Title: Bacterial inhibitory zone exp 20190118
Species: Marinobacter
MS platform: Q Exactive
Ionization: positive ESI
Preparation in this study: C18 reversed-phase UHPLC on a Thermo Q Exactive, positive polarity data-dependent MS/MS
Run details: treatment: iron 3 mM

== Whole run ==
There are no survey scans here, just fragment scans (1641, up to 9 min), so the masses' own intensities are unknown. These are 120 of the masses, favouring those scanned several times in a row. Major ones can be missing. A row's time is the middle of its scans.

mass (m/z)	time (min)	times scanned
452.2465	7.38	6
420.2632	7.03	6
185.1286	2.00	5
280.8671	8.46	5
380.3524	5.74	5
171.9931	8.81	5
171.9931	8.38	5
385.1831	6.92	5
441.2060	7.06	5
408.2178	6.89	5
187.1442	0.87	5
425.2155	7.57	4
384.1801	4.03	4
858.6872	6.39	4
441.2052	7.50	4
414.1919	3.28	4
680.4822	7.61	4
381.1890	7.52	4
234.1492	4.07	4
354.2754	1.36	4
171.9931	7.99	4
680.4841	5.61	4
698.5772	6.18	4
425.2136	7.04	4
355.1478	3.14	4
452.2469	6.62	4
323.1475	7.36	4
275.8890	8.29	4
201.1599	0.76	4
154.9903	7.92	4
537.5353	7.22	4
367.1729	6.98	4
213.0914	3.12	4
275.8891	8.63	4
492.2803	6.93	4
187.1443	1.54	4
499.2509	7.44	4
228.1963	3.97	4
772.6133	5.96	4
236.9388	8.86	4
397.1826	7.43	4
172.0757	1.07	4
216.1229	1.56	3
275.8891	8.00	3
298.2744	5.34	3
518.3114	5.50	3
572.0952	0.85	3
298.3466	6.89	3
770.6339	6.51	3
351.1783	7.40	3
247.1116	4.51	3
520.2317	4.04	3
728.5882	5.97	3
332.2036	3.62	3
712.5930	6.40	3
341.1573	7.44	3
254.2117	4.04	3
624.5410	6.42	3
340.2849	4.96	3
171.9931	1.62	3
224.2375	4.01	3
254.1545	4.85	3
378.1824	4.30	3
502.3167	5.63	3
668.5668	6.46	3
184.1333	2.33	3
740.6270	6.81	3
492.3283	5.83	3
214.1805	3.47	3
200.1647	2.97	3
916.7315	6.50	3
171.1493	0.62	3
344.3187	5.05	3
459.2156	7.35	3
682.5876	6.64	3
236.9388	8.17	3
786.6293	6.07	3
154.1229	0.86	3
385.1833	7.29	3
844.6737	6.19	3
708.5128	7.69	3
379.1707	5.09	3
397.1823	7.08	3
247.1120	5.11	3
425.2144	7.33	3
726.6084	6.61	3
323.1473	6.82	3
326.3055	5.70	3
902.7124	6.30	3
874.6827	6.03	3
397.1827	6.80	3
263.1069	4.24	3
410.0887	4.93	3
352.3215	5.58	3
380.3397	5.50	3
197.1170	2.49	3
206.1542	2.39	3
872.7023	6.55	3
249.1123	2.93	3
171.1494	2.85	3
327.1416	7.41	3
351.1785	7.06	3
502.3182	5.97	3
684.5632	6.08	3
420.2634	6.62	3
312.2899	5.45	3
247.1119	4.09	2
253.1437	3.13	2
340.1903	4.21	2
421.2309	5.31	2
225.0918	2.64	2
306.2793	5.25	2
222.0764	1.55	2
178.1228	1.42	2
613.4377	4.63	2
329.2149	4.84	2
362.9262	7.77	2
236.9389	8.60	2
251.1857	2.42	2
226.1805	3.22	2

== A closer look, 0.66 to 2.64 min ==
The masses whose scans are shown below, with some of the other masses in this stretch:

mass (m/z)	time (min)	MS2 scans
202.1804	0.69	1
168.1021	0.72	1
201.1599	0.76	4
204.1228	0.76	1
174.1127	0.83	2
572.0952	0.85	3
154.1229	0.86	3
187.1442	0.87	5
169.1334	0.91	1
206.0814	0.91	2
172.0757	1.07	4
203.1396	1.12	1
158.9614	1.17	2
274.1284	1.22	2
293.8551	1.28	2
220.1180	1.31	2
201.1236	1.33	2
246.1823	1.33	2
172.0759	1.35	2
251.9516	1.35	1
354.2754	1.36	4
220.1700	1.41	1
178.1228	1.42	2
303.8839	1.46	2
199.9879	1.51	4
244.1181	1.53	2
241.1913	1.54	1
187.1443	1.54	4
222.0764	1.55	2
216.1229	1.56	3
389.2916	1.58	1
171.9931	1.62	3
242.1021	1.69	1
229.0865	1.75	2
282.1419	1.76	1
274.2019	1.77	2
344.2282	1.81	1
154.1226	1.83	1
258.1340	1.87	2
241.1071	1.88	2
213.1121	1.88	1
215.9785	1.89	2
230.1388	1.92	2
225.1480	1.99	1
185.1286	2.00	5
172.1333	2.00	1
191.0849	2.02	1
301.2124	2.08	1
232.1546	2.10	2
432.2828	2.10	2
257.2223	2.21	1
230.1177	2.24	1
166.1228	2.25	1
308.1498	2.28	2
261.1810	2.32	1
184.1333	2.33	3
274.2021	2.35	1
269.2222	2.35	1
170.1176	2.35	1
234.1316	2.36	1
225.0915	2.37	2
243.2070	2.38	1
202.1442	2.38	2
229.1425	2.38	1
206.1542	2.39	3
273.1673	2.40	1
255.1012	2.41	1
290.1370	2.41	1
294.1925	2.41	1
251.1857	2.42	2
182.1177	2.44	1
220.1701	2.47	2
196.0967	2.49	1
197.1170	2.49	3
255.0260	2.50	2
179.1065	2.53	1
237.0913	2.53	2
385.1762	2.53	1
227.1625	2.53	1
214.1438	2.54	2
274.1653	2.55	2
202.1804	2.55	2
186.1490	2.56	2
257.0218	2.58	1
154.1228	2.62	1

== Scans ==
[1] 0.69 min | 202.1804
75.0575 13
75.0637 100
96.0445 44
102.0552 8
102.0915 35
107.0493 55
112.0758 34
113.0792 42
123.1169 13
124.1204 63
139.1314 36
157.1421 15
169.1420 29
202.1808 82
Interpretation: Composition C11H24NO2+; not identified further. A better scan would help confirm this.

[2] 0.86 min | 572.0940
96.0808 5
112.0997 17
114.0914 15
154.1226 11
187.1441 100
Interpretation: Fragments with one fitting formula: 154.1226 C9H16NO+, 114.0914 C6H12NO+, 96.0808 C6H10N+. No confident formula. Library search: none.

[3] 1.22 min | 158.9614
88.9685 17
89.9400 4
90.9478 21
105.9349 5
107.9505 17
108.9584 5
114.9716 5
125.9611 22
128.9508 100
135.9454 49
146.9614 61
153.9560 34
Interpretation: Likely salt cluster ion. (p = 0.80)

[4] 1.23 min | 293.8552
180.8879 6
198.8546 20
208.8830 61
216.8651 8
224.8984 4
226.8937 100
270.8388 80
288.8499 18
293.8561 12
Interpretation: Likely inorganic or metal-containing ion. (p = 0.80)

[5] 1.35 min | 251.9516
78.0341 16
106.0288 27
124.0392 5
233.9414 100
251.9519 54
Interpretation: Mass differences fit H2O to 233.9414. No confident formula. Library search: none.

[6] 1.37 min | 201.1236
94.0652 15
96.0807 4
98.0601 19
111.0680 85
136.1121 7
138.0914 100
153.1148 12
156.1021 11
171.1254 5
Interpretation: Ion formula probably C9H17N2O3+. (p = 0.84).
Peaks: 156.1021 = C8H14NO2+ (loss of CH3NO); 138.0914 = C8H12NO+ (loss of CH5NO2); 98.0601 = C5H8NO+; 96.0807 = C6H10N+; 94.0652 = C6H8N+

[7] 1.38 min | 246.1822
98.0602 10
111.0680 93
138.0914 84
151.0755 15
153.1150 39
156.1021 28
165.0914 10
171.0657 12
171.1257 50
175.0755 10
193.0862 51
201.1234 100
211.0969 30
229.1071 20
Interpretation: Mass differences fit C2H7N to 201.1234. Fragments with one fitting formula: 156.1021 C8H14NO2+, 138.0914 C8H12NO+, 98.0602 C5H8NO+. No confident formula. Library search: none.

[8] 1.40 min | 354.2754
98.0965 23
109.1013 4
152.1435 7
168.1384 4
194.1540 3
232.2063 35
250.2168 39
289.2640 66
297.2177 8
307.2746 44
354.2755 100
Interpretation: Likely formula C19H35N3O3 ([M+H]+, ion C19H36N3O3+). (p = 0.80).
Peaks: 354.2755 = C19H36N3O3+ (precursor); 297.2177 = C16H29N2O3+ (loss of C3H7N); 250.2168 = C16H28NO+; 232.2063 = C16H26N+; 194.1540 = C12H20NO+; 168.1384 = C10H18NO+; 152.1435 = C10H18N+; 109.1013 = C8H13+; 98.0965 = C6H12N+

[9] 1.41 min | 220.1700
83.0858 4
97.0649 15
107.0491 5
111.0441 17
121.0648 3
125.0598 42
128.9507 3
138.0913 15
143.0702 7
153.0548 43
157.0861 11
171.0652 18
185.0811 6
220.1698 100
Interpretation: Fragments with one fitting formula: 138.0913 C8H12NO+, 121.0648 C8H9O+, 107.0491 C7H7O+, 97.0649 C6H9O+, 83.0858 C6H11+. No confident formula. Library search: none.

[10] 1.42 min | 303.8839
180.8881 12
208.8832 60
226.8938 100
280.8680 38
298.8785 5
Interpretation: Likely inorganic or metal-containing ion. (p = 0.80)

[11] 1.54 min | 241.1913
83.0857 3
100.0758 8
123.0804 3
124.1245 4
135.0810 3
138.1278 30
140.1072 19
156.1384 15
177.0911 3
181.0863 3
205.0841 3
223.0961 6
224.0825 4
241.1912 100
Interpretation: Ion formula probably C13H25N2O2+. (p = 0.80).
Peaks: 241.1912 = C13H25N2O2+ (precursor); 156.1384 = C9H18NO+ (loss of C4H7NO); 140.1072 = C8H14NO+; 138.1278 = C9H16N+; 100.0758 = C5H10NO+; 83.0857 = C6H11+

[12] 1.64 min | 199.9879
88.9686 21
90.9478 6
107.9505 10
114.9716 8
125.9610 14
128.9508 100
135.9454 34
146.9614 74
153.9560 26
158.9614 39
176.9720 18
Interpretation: Likely inorganic or metal-containing ion. (p = 0.80)

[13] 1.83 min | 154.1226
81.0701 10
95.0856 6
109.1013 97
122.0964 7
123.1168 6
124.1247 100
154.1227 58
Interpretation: Ion formula probably C9H16NO+.

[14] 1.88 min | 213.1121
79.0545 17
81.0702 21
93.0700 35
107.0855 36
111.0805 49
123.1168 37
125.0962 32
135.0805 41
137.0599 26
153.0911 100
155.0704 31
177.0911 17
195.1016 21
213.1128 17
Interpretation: Composition C11H17O4+; not identified further. A better scan would help confirm this. (p = 0.98).
Peaks: 213.1128 = C11H17O4+ (precursor); 195.1016 = C11H15O3+ (loss of H2O); 177.0911 = C11H13O2+ (loss of 2 H2O); 155.0704 = C8H11O3+ (loss of C3H6O); 153.0911 = C9H13O2+ (loss of C2H4O2); 137.0599 = C8H9O2+ (loss of C3H8O2); 135.0805 = C9H11O+ (loss of C2H6O3); 125.0962 = C8H13O+ (loss of C3H4O3); 123.1168 = C9H15+ (loss of C2H2O4); 111.0805 = C7H11O+; 107.0855 = C8H11+; 93.0700 = C7H9+; 81.0702 = C6H9+; 79.0545 = C6H7+

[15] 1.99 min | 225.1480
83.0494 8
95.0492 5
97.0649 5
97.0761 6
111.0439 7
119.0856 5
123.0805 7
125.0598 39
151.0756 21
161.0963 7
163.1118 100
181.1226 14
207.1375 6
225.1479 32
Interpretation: Likely formula C13H20O3 ([M+H]+, ion C13H21O3+). (p = 0.73).
Peaks: 225.1479 = C13H21O3+ (precursor); 207.1375 = C13H19O2+ (loss of H2O); 181.1226 = C11H17O2+ (loss of C2H4O); 163.1118 = C11H15O+ (loss of C2H6O2); 161.0963 = C11H13O+; 151.0756 = C9H11O2+ (loss of C4H10O); 125.0598 = C7H9O2+; 119.0856 = C9H11+; 111.0439 = C6H7O2+; 97.0649 = C6H9O+; 95.0492 = C6H7O+; 83.0494 = C5H7O+

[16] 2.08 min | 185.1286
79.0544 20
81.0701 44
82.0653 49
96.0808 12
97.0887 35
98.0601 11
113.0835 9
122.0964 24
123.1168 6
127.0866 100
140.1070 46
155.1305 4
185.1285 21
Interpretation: Likely formula C9H16N2O2 ([M+H]+, ion C9H17N2O2+). (p = 0.75).
Peaks: 185.1285 = C9H17N2O2+ (precursor); 140.1070 = C8H14NO+ (loss of CH3NO); 127.0866 = C6H11N2O+ (loss of C3H6O); 122.0964 = C8H12N+ (loss of CH5NO2); 98.0601 = C5H8NO+ (loss of C4H9NO); 96.0808 = C6H10N+ (loss of C3H7NO2); 82.0653 = C5H8N+; 81.0701 = C6H9+; 79.0544 = C6H7+

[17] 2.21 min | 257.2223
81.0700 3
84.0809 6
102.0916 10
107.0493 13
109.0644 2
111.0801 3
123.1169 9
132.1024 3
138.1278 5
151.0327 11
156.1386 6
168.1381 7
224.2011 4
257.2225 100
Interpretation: Fragments with one fitting formula: 156.1386 C9H18NO+, 138.1278 C9H16N+, 132.1024 C6H14NO2+, 123.1169 C9H15+, 102.0916 C5H12NO+, 84.0809 C5H10N+, 81.0700 C6H9+. No confident formula. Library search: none.

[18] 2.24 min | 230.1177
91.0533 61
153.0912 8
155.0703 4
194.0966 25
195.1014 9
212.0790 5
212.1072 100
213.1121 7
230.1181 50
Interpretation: Likely formula C14H15NO2 ([M+H]+, ion C14H16NO2+). (p = 0.89).
Peaks: 230.1181 = C14H16NO2+ (precursor); 212.1072 = C14H14NO+ (loss of H2O); 194.0966 = C14H12N+ (loss of 2 H2O); 153.0912 = C9H13O2+ (loss of C5H3N)

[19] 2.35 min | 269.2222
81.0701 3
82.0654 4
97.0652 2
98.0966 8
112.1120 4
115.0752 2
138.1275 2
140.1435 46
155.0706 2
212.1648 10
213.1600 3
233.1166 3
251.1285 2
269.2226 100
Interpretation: Fragments with one fitting formula: 140.1435 C9H18N+, 138.1275 C9H16N+, 112.1120 C7H14N+, 98.0966 C6H12N+, 97.0652 C6H9O+, 82.0654 C5H8N+, 81.0701 C6H9+. Tentative formulas, best first: C15H29N2O2+, score 0.40. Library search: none.

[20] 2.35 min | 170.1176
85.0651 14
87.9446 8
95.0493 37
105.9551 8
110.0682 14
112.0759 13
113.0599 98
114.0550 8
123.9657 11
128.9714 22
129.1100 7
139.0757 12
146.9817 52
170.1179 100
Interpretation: Likely formula C9H15NO2 ([M+H]+, ion C9H16NO2+). (p = 0.75).
Peaks: 170.1179 = C9H16NO2+ (precursor); 139.0757 = C8H11O2+ (loss of CH5N); 114.0550 = C5H8NO2+ (loss of C4H8); 113.0599 = C6H9O2+ (loss of C3H7N); 112.0759 = C6H10NO+ (loss of C3H6O); 95.0493 = C6H7O+ (loss of C3H9NO); 85.0651 = C5H9O+ (loss of C4H7NO)

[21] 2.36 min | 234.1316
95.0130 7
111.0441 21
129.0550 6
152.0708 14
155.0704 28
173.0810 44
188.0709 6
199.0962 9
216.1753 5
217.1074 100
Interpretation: No confident formula. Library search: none.

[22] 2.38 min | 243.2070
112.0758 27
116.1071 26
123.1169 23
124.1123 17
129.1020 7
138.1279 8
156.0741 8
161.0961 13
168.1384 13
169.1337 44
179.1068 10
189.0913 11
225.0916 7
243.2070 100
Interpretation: Ion formula probably C13H27N2O2+. The call may need more than this one scan. (p = 0.60).
Peaks: 243.2070 = C13H27N2O2+ (precursor); 169.1337 = C9H17N2O+ (loss of C4H10O); 168.1384 = C10H18NO+ (loss of C3H9NO); 138.1279 = C9H16N+; 129.1020 = C6H13N2O+; 124.1123 = C8H14N+; 123.1169 = C9H15+; 116.1071 = C6H14NO+; 112.0758 = C6H10NO+

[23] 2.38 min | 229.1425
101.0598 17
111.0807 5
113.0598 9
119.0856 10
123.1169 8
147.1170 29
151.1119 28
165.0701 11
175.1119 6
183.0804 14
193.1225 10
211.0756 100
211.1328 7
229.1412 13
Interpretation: Composition C12H21O4+; not identified further. A better scan would help confirm this. Much of the strong signal is not assigned to this ion.

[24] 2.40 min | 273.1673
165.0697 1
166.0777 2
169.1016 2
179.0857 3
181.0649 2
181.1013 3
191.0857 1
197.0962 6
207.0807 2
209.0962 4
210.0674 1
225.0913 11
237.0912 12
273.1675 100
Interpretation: Composition C12H26NaO5+; not identified further. This ion alone may not settle the call.

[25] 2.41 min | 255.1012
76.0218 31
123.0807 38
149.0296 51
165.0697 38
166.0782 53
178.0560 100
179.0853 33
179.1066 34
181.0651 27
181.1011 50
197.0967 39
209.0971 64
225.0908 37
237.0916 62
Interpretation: Composition C16H15O3+; not identified further. May be an in-source fragment. (p = 0.99).
Peaks: 237.0916 = C16H13O2+ (loss of H2O); 225.0908 = C15H13O2+ (loss of CH2O); 209.0971 = C15H13O+ (loss of CH2O2); 197.0967 = C14H13O+ (loss of C2H2O2); 181.1011 = C14H13+ (loss of C2H2O3); 181.0651 = C13H9O+ (loss of C3H6O2); 179.0853 = C14H11+ (loss of C2H4O3); 166.0782 = C13H10+•; 165.0697 = C13H9+ (loss of C3H6O3)

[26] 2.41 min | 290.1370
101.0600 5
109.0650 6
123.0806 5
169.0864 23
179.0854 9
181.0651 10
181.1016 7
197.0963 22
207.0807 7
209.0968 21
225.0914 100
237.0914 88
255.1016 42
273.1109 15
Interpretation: Probably not a sample metabolite as such: calcium adduct ion, CaC10H27O5Na+. (p = 0.50)

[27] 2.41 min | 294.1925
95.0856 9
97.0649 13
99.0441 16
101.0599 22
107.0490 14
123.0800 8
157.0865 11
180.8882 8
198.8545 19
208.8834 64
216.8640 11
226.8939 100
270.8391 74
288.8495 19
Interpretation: Fragments with one fitting formula: 101.0599 C5H9O2+, 95.0856 C7H11+. No confident formula. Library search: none.

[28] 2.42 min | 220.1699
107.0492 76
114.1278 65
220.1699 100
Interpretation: [M+H]+ of C14H21NO; best candidate, uncertain: 2-[[cyclohexyl(methyl)amino]methyl]phenol, CN(Cc1ccccc1O)C1CCCCC1. (p = 0.60). Class: Benzene and substituted derivatives.
Peaks: 220.1699 = C14H22NO+ (precursor); 114.1278 = C7H16N+; 107.0492 = C7H7O+
Possible structures for C14H21NO [M+H]+ (probability): 2-[[cyclohexyl(methyl)amino]methyl]phenol, CN(Cc1ccccc1O)C1CCCCC1 (60%); none of these (40%)

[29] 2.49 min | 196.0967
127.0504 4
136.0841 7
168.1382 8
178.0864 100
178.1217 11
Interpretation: Ion formula probably C10H14NO3+. (p = 0.82).
Peaks: 178.0864 = C10H12NO2+ (loss of H2O)

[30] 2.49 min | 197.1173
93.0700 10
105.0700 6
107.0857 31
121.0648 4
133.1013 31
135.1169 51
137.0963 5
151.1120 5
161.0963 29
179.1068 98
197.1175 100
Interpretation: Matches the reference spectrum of Loliolide. Formula C11H16O3, ion [M+H]+, structure CC1(C)CC(O)CC2(C)OC(=O)C=C12. A positional isomer or stereoisomer could give the same spectrum. Compound class: Benzofurans.
Peaks: 197.1175 = C11H17O3+ (precursor); 179.1068 = C11H15O2+ (loss of H2O); 161.0963 = C11H13O+ (loss of 2 H2O); 151.1120 = C10H15O+ (loss of CH2O2); 137.0963 = C9H13O+ (loss of C2H4O2); 135.1169 = C10H15+ (loss of CH2O3); 133.1013 = C10H13+ (loss of CH2O2 + H2O); 121.0648 = C8H9O+ (loss of C3H8O2); 107.0857 = C8H11+ (loss of C3H6O3); 105.0700 = C8H9+ (loss of C3H8O3); 93.0700 = C7H9+

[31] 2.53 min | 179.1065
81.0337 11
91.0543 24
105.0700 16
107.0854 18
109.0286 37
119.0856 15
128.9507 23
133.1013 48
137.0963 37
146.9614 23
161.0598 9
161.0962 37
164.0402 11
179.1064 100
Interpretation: Comes out with scan 30, and the two masses fit one molecule, C11H16O3, as [M+H]+ there and [M+H-H2O]+ here. So this ion is probably C11H15O2+.
Peaks: 179.1064 = C11H15O2+ (precursor); 161.0962 = C11H13O+ (loss of H2O); 137.0963 = C9H13O+ (loss of C2H2O); 133.1013 = C10H13+ (loss of CH2O2); 119.0856 = C9H11+ (loss of C2H4O2); 109.0286 = C6H5O2+ (loss of C5H10); 107.0854 = C8H11+ (loss of C3H4O2); 105.0700 = C8H9+ (loss of C3H6O2); 91.0543 = C7H7+ (loss of C4H8O2); 81.0337 = C5H5O+ (loss of C6H10O)

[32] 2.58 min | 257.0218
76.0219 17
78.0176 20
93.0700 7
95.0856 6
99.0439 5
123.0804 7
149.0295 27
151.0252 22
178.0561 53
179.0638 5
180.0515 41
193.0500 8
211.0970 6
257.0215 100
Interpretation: Fragments with one fitting formula: 99.0439 C5H7O2+, 93.0700 C7H9+. No confident formula. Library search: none.

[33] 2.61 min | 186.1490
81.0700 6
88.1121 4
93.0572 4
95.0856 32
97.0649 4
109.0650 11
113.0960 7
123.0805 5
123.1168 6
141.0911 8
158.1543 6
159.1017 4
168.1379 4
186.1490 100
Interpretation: Composition C10H20NO2+; not identified further. (p = 1.00).
Peaks: 186.1490 = C10H20NO2+ (precursor); 168.1379 = C10H18NO+ (loss of H2O); 158.1543 = C9H20NO+ (loss of CO); 141.0911 = C8H13O2+ (loss of C2H7N); 123.1168 = C9H15+ (loss of CH5NO2); 113.0960 = C7H13O+ (loss of C3H7NO); 109.0650 = C7H9O+; 97.0649 = C6H9O+ (loss of C4H11NO); 95.0856 = C7H11+ (loss of C3H9NO2); 93.0572 = C6H7N+•; 88.1121 = C5H14N+ (loss of C5H6O2); 81.0700 = C6H9+

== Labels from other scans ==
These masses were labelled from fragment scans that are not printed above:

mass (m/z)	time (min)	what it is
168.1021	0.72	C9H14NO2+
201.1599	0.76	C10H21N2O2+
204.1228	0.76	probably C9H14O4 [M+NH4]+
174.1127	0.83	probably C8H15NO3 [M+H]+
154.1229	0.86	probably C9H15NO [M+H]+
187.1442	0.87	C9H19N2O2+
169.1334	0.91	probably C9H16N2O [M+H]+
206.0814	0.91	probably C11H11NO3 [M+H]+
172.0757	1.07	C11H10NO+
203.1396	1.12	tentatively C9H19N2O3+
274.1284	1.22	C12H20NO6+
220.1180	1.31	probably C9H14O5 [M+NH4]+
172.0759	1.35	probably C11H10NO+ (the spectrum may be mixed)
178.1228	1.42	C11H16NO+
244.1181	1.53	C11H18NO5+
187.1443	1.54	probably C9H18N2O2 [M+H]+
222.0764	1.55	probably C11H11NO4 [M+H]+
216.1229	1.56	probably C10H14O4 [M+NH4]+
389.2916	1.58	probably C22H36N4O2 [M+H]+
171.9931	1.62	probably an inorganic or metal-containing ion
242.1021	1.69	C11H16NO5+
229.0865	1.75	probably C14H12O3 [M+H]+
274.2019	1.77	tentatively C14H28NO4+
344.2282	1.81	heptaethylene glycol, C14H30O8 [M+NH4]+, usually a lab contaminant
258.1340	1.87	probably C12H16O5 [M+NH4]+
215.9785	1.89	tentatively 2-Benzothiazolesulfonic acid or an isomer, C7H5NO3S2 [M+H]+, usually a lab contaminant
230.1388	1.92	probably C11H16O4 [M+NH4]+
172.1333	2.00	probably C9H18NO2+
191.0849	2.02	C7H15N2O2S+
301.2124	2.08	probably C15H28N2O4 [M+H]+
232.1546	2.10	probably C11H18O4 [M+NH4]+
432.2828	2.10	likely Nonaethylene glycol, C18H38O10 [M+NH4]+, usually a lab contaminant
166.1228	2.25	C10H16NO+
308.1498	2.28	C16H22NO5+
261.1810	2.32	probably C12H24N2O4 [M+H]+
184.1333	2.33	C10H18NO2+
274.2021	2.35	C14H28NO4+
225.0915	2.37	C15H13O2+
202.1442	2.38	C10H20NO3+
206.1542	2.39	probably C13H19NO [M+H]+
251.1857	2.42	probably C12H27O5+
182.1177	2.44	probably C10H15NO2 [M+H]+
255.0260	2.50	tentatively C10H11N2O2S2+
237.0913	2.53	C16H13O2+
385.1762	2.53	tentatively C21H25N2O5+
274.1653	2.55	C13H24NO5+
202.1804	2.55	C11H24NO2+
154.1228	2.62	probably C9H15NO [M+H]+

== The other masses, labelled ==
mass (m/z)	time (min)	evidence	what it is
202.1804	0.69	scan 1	probably C11H24NO2+
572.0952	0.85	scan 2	unlabelled
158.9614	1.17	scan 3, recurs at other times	probably a salt cluster ion (perhaps background, or a peak's tail)
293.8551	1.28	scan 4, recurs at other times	probably an inorganic or metal-containing ion (perhaps background, or a peak's tail)
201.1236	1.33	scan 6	tentatively C9H17N2O3+
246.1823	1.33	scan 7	unlabelled
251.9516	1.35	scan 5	unlabelled
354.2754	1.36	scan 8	probably C19H35N3O3 [M+H]+
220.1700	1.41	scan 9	unlabelled
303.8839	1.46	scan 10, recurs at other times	probably an inorganic or metal-containing ion (perhaps background, or a peak's tail)
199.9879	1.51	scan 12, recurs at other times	probably an inorganic or metal-containing ion (perhaps background, or a peak's tail)
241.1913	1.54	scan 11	tentatively C13H25N2O2+
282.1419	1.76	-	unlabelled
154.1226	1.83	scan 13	tentatively C9H16NO+
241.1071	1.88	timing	probably [M+H]+ of the molecule that gives 258.1340 (C12H16O5)
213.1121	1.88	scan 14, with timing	probably [M+H]+ of the molecule that gives 230.1388 (C11H16O4)
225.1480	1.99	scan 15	probably C13H20O3 [M+H]+
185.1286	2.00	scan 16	probably C9H16N2O2 [M+H]+
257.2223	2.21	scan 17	unlabelled
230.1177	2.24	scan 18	probably C14H15NO2 [M+H]+
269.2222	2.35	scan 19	unlabelled
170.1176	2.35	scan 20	probably C9H15NO2 [M+H]+
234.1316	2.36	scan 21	unlabelled
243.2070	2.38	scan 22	tentatively C13H27N2O2+
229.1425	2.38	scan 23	probably C12H21O4+ (the spectrum may be mixed)
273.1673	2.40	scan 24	probably C12H26NaO5+
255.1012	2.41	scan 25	C16H15O3+
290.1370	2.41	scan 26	probably a calcium adduct ion
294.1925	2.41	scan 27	unlabelled
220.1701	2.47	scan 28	tentatively 2-[[cyclohexyl(methyl)amino]methyl]phenol, C14H21NO [M+H]+
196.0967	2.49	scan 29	tentatively C10H14NO3+
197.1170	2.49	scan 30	putatively Loliolide, C11H16O3 [M+H]+
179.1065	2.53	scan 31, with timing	probably [M+H-H2O]+ of the molecule that gives 197.1170 (putatively Loliolide)
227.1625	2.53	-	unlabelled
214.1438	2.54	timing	probably [M+NH4]+ of the molecule that gives 197.1170 (putatively Loliolide)
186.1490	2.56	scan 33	C10H20NO2+
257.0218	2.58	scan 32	unlabelled

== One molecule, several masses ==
- At 1.87 min, 2 masses probably come from one molecule, C12H16O5: 258.1340 [M+NH4]+ and 241.1071 [M+H]+.
- At 1.92 min, 2 masses probably come from one molecule, C11H16O4: 230.1388 [M+NH4]+ and 213.1121 [M+H]+.
- At 2.49 min, 3 masses probably come from one molecule, putatively Loliolide (C11H16O3): 197.1170 [M+H]+, 214.1438 [M+NH4]+ and 179.1065 [M+H-H2O]+.